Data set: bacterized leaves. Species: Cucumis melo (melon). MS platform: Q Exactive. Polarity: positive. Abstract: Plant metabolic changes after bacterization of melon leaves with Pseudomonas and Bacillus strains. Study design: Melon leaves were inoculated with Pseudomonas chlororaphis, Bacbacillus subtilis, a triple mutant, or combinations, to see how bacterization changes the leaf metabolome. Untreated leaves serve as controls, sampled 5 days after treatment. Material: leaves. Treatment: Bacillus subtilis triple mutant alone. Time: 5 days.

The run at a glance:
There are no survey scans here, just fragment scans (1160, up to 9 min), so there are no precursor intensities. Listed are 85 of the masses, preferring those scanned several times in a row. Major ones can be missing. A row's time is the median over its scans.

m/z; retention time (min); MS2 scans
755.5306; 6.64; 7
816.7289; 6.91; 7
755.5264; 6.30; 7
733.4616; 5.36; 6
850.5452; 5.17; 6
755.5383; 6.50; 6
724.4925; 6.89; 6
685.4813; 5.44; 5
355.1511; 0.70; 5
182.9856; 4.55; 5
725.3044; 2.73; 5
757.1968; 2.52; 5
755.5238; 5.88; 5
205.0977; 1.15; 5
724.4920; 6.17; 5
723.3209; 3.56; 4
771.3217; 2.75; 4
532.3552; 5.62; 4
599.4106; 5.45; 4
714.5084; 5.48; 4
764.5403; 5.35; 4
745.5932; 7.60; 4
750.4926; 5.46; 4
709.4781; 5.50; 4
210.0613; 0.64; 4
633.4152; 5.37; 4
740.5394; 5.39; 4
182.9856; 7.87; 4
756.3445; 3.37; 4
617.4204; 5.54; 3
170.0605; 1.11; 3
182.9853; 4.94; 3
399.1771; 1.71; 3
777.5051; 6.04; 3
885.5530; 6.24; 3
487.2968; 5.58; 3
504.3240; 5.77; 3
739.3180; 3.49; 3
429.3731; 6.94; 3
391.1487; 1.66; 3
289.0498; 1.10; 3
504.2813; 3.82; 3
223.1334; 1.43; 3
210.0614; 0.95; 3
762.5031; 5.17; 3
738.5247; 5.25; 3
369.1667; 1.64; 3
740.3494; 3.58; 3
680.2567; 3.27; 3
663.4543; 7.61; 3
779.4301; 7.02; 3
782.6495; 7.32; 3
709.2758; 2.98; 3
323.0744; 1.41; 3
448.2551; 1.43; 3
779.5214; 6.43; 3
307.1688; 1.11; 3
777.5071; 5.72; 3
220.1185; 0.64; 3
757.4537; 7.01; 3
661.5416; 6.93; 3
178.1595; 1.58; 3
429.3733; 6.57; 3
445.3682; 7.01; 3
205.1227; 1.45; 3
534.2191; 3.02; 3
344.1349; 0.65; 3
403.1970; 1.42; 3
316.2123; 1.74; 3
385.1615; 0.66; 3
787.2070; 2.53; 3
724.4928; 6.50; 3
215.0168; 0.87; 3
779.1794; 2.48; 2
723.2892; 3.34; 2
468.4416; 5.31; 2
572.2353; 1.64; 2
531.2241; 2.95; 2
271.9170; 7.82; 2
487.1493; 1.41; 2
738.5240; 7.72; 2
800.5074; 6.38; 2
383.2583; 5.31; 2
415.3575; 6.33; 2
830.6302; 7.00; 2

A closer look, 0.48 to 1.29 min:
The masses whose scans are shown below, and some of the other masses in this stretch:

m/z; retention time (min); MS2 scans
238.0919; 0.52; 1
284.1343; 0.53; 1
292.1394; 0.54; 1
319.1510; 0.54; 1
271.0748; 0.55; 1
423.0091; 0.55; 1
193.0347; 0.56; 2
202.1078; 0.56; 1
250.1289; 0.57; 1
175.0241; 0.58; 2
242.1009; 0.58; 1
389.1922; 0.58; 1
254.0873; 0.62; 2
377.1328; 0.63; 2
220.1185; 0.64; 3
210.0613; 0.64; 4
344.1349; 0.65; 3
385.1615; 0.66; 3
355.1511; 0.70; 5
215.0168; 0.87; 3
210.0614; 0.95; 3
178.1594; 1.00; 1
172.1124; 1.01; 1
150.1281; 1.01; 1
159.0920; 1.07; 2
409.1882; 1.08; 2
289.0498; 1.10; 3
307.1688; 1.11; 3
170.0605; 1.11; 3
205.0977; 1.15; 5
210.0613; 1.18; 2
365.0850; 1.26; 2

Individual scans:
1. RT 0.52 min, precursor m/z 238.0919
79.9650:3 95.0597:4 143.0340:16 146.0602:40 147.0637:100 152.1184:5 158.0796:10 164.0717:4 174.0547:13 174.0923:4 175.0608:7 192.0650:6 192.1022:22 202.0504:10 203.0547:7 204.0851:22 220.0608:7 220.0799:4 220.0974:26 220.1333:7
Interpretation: Ion formula probably C11H13N2O4+. What was isolated is the M+1 isotope of that ion.

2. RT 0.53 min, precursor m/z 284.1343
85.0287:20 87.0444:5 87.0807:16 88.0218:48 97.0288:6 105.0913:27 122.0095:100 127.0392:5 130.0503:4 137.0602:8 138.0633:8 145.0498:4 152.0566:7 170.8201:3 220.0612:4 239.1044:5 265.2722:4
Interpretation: Small ions: 105.0913 C5H13O2+, 87.0807 C5H11O+, 87.0444 C4H7O2+. No confident formula. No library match.

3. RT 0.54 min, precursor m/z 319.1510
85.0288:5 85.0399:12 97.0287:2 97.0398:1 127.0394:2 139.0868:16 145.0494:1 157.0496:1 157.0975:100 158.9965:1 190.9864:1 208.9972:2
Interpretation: Ion formula probably C13H23N2O7+. Confidence 0.64.
Fragment ions: m/z 85.0288 C4H5O2+; m/z 85.0399 C3H5N2O+; m/z 139.0868 C7H11N2O+; m/z 157.0975 C7H13N2O2+

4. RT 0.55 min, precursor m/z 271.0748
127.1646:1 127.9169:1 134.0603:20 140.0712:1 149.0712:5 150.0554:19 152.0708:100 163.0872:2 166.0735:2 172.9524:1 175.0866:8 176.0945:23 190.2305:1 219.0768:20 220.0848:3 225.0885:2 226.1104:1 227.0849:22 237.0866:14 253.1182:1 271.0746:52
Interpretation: [M+H]+ of C11H14N2O4S; best candidate, uncertain: Cc1ncc(CO)c(C2NC(C(=O)O)CS2)c1O. Confidence 0.56. Class: Carboxylic acids and derivatives.
Candidates for C11H14N2O4S [M+H]+, with the chance of each: Cc1ncc(CO)c(C2NC(C(=O)O)CS2)c1O, p=0.56; Cc1ncc(CO)c(C=NC(CS)C(=O)O)c1O (in silico), p=0.07; other, p=0.37
Fragment ions: m/z 134.0603 C8H8NO+; m/z 149.0712 C8H9N2O+; m/z 150.0554 C8H8NO2+; m/z 152.0708 C8H10NO2+; m/z 175.0866 C10H11N2O+; m/z 176.0945 C10H12N2O+•; m/z 219.0768 C11H11N2O3+; m/z 227.0849 C10H15N2O2S+; m/z 237.0866 C11H13N2O4+; m/z 271.0746 C11H15N2O4S+ precursor

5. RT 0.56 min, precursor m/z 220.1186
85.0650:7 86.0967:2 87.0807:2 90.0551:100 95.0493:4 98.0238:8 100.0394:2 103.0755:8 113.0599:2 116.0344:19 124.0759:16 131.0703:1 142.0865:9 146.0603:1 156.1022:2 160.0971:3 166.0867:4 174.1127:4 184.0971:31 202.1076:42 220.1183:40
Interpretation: C9H17NO5, seen as [M+H]+. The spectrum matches pantothenic acid, OCC(C)(C)C(O)C(=O)NCCC(=O)O (MSI level 2). Compound class: Organic oxygen compounds > Organooxygen compounds.
Fragment ions: m/z 85.0650 C5H9O+; m/z 86.0967 C5H12N+; m/z 87.0807 C5H11O+; m/z 90.0551 C3H8NO2+; m/z 95.0493 C6H7O+; m/z 98.0238 C4H4NO2+; m/z 100.0394 C4H6NO2+; m/z 103.0755 C5H11O2+ (piece *C(O)C(C)(C)CO); m/z 113.0599 C6H9O2+; m/z 116.0344 C4H6NO3+ (piece *C(=O)NCCC(=O)O); m/z 124.0759 C7H10NO+; m/z 131.0703 C6H11O3+ (piece *C(=O)C(O)C(C)(C)CO); m/z 142.0865 C7H12NO2+; m/z 156.1022 C8H14NO2+; m/z 160.0971 C7H14NO3+ (piece *CNC(=O)C(O)C(C)(C)CO); m/z 166.0867 C9H12NO2+; m/z 174.1127 C8H16NO3+; m/z 184.0971 C9H14NO3+; m/z 202.1076 C9H16NO4+; m/z 220.1183 C9H18NO5+ precursor

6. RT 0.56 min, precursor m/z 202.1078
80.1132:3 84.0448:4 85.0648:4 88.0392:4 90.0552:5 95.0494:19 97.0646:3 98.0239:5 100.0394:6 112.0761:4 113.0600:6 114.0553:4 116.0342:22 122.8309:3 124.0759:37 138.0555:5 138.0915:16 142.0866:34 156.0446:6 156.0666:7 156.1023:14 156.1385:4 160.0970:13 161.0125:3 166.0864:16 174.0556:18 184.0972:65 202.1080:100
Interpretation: Elutes with scan 5, and together they fit one molecule, C9H17NO5, as [M+H]+ there and [M+H-H2O]+ here. So this ion is probably C9H16NO4+.
Fragment ions: m/z 84.0448 C4H6NO+; m/z 85.0648 C5H9O+; m/z 88.0392 C3H6NO2+; m/z 90.0552 C3H8NO2+; m/z 95.0494 C6H7O+; m/z 97.0646 C6H9O+; m/z 98.0239 C4H4NO2+; m/z 100.0394 C4H6NO2+; m/z 112.0761 C6H10NO+; m/z 113.0600 C6H9O2+; m/z 114.0553 C5H8NO2+; m/z 116.0342 C4H6NO3+; m/z 124.0759 C7H10NO+; m/z 138.0555 C7H8NO2+; m/z 138.0915 C8H12NO+; m/z 142.0866 C7H12NO2+; m/z 156.0666 C7H10NO3+; m/z 156.1023 C8H14NO2+; m/z 160.0970 C7H14NO3+; m/z 166.0864 C9H12NO2+; m/z 184.0972 C9H14NO3+; m/z 202.1080 C9H16NO4+ precursor

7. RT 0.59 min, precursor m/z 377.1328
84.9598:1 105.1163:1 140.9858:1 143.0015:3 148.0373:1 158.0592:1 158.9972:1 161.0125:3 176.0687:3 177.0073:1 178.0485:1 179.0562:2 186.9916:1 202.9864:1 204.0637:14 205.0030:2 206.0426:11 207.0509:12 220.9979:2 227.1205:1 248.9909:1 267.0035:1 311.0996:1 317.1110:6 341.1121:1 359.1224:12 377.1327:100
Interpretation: Mass differences fit H2O to 359.1224, C2H4O2 to 317.1110. No confident formula. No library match.

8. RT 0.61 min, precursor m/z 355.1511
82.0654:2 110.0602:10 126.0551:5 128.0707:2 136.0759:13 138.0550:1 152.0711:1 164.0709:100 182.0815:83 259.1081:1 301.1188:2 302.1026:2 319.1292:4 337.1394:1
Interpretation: Ion formula probably C16H23N2O7+. Another ion of the same compound would help confirm this. Confidence 0.72.
Fragment ions: m/z 110.0602 C6H8NO+; m/z 126.0551 C6H8NO2+; m/z 136.0759 C8H10NO+; m/z 164.0709 C9H10NO2+; m/z 182.0815 C9H12NO3+; m/z 319.1292 C16H19N2O5+

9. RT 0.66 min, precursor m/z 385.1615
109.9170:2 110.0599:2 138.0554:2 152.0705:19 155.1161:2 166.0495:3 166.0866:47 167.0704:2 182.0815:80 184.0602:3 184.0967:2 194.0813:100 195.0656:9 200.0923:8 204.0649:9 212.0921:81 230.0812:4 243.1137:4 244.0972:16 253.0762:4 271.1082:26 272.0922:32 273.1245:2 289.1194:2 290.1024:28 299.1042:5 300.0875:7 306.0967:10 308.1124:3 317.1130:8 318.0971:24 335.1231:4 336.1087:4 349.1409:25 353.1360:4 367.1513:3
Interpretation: Ion formula probably C17H25N2O8+. Another ion of the same compound would help confirm this. Confidence 0.88.
Fragment ions: m/z 152.0705 C8H10NO2+; m/z 166.0866 C9H12NO2+; m/z 182.0815 C9H12NO3+; m/z 194.0813 C10H12NO3+; m/z 195.0656 C10H11O4+; m/z 200.0923 C9H14NO4+; m/z 204.0649 C11H10NO3+; m/z 212.0921 C10H14NO4+; m/z 243.1137 C14H15N2O2+; m/z 244.0972 C14H14NO3+; m/z 271.1082 C15H15N2O3+; m/z 272.0922 C15H14NO4+; m/z 290.1024 C15H16NO5+; m/z 299.1042 C16H15N2O4+; m/z 300.0875 C16H14NO5+; m/z 306.0967 C15H16NO6+; m/z 317.1130 C16H17N2O5+; m/z 318.0971 C16H16NO6+; m/z 336.1087 C16H18NO7+; m/z 349.1409 C17H21N2O6+; m/z 353.1360 C16H21N2O7+

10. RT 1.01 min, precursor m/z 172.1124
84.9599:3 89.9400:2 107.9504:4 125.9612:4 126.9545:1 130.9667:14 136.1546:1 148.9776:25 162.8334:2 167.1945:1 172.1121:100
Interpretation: Reads as inorganic or metal-containing ion. Confidence 0.80.

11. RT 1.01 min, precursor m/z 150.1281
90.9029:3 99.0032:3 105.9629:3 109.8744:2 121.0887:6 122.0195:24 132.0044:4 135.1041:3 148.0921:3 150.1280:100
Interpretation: Ion formula C10H16N+; adduct and structure open.

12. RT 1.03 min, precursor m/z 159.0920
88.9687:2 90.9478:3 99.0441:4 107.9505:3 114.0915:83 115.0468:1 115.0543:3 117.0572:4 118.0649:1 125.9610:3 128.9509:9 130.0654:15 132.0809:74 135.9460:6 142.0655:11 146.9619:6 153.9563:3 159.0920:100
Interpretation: Ion formula C10H11N2+; adduct and structure open. Confidence 1.00.
Fragment ions: m/z 130.0654 C9H8N+; m/z 132.0809 C9H10N+; m/z 142.0655 C10H8N+; m/z 159.0920 C10H11N2+ precursor

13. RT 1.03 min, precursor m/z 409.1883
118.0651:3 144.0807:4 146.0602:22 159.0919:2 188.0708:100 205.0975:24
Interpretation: Ion formula C22H25N4O4+; adduct and structure open. Confidence 0.99. Class: Indoles and derivatives.
Fragment ions: m/z 146.0602 C9H8NO+; m/z 188.0708 C11H10NO2+; m/z 205.0975 C11H13N2O2+

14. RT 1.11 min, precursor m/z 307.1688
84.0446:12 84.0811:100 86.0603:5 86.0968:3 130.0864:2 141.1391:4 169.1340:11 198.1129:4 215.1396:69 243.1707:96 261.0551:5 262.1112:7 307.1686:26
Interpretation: Tentative formulas, best first: C13H27N2O4S+ 0.79. If right, neutral C13H26N2O4S, [M+H]+. Under C13H27N2O4S+: peaks explained: 262.1112 C11H20NO4S+, 243.1707 C12H23N2O3+, 215.1396 C10H19N2O3+, 169.1340 C9H17N2O+, 86.0603 C4H8NO+, 84.0811 C5H10N+, 84.0446 C4H6NO+. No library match.

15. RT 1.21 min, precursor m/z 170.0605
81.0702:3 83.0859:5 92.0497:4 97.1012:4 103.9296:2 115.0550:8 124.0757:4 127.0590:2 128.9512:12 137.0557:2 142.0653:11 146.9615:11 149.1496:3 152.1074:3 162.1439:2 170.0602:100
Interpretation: Ion formula C11H8NO+; adduct and structure open.

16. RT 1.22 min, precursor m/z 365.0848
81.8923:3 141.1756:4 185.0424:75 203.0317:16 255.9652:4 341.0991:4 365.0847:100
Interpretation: Tentatively Caffeic acid hexoside, O=C(C=Cc1ccc(O)c(O)c1)OC1OC(CO)C(O)C(O)C1O or a related isomer (C15H18O9, [M+Na]+). Confidence 0.59.
Candidates for C15H18O9 [M+Na]+, with the chance of each: Caffeic acid hexoside, O=C(C=Cc1ccc(O)c(O)c1)OC1OC(CO)C(O)C(O)C1O, p=0.28; Caffeic acid 3-glucoside, O=C(O)C=Cc1ccc(O)c(OC2OC(CO)C(O)C(O)C2O)c1, p=0.06; Glucocaffeic acid, O=C(O)C=Cc1ccc(OC2OC(CO)C(O)C(O)C2O)c(O)c1, p=0.06; O=C(O)C(=Cc1ccc(O)cc1)OC1OC(CO)C(O)C(O)C1O, p=0.05; other, p=0.55
Fragment ions: m/z 185.0424 C6H10NaO5+; m/z 203.0317 C9H8NaO4+; m/z 365.0847 C15H18NaO9+ precursor

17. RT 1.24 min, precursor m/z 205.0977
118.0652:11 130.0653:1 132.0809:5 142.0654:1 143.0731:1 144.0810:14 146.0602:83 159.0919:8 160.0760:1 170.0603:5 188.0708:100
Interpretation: Putatively Tryptophan (C11H12N2O2, [M+H]+): NC(Cc1c[nH]c2ccccc12)C(=O)O The spectrum does not separate it from O=C(O)CNCc1c[nH]c2ccccc12. (Indoles and derivatives).
Fragment ions: m/z 118.0652 C8H8N+; m/z 130.0653 C9H8N+; m/z 132.0809 C9H10N+; m/z 142.0654 C10H8N+; m/z 144.0810 C10H10N+; m/z 146.0602 C9H8NO+; m/z 159.0919 C10H11N2+; m/z 160.0760 C10H10NO+; m/z 170.0603 C11H8NO+; m/z 188.0708 C11H10NO2+

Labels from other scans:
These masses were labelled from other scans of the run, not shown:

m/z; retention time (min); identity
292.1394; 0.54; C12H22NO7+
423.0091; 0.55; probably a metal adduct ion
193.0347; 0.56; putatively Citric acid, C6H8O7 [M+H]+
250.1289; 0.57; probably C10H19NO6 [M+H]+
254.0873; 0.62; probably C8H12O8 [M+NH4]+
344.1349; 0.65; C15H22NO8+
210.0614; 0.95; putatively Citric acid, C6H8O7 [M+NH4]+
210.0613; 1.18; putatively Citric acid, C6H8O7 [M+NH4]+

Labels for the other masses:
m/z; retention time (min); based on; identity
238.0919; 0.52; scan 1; perhaps an isotope peak of C11H13N2O4+
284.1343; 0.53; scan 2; unknown
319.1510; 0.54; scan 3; tentatively C13H23N2O7+
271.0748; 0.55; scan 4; tentatively Cc1ncc(CO)c(C2NC(C(=O)O)CS2)c1O, C11H14N2O4S [M+H]+
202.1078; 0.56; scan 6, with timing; probably [M+H-H2O]+ of the molecule that gives 220.1185 (putatively pantothenic acid)
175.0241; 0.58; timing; probably [M+H-H2O]+ of the molecule that gives 193.0347 (putatively Citric acid)
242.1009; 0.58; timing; probably [M+Na]+ of the molecule that gives 220.1185 (putatively pantothenic acid)
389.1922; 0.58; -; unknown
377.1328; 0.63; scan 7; unknown
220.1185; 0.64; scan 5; putatively pantothenic acid, C9H17NO5 [M+H]+
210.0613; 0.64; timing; probably [M+NH4]+ of the molecule that gives 193.0347 (putatively Citric acid)
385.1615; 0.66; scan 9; tentatively C17H25N2O8+
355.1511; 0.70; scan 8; tentatively C16H23N2O7+
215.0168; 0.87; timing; probably [M+Na]+ of the molecule that gives 210.0614 (putatively Citric acid)
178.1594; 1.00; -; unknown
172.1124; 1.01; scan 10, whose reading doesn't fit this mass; unknown
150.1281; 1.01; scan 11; probably C10H16N+
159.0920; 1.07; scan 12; C10H11N2+
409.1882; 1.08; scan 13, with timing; probably [2M+H]+ of the molecule that gives 205.0977 (putatively Tryptophan or an isomer)
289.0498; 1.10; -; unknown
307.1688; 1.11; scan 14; unknown
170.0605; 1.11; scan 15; probably C11H8NO+
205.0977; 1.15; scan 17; putatively Tryptophan or an isomer, C11H12N2O2 [M+H]+
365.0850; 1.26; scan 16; tentatively Caffeic acid hexoside or an isomer, C15H18O9 [M+Na]+

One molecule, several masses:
- At 0.56 min, 3 masses probably come from one molecule, putatively Citric acid (C6H8O7): 193.0347 [M+H]+, 210.0613 [M+NH4]+ and 175.0241 [M+H-H2O]+.
- At 0.64 min, 3 masses probably come from one molecule, putatively pantothenic acid (C9H17NO5): 220.1185 [M+H]+, 242.1009 [M+Na]+ and 202.1078 [M+H-H2O]+.
- At 0.95 min, 2 masses probably come from one molecule, putatively Citric acid (C6H8O7): 210.0614 [M+NH4]+ and 215.0168 [M+Na]+.
- At 1.15 min, 2 masses probably come from one molecule, putatively Tryptophan or an isomer (C11H12N2O2): 205.0977 [M+H]+ and 409.1882 [2M+H]+.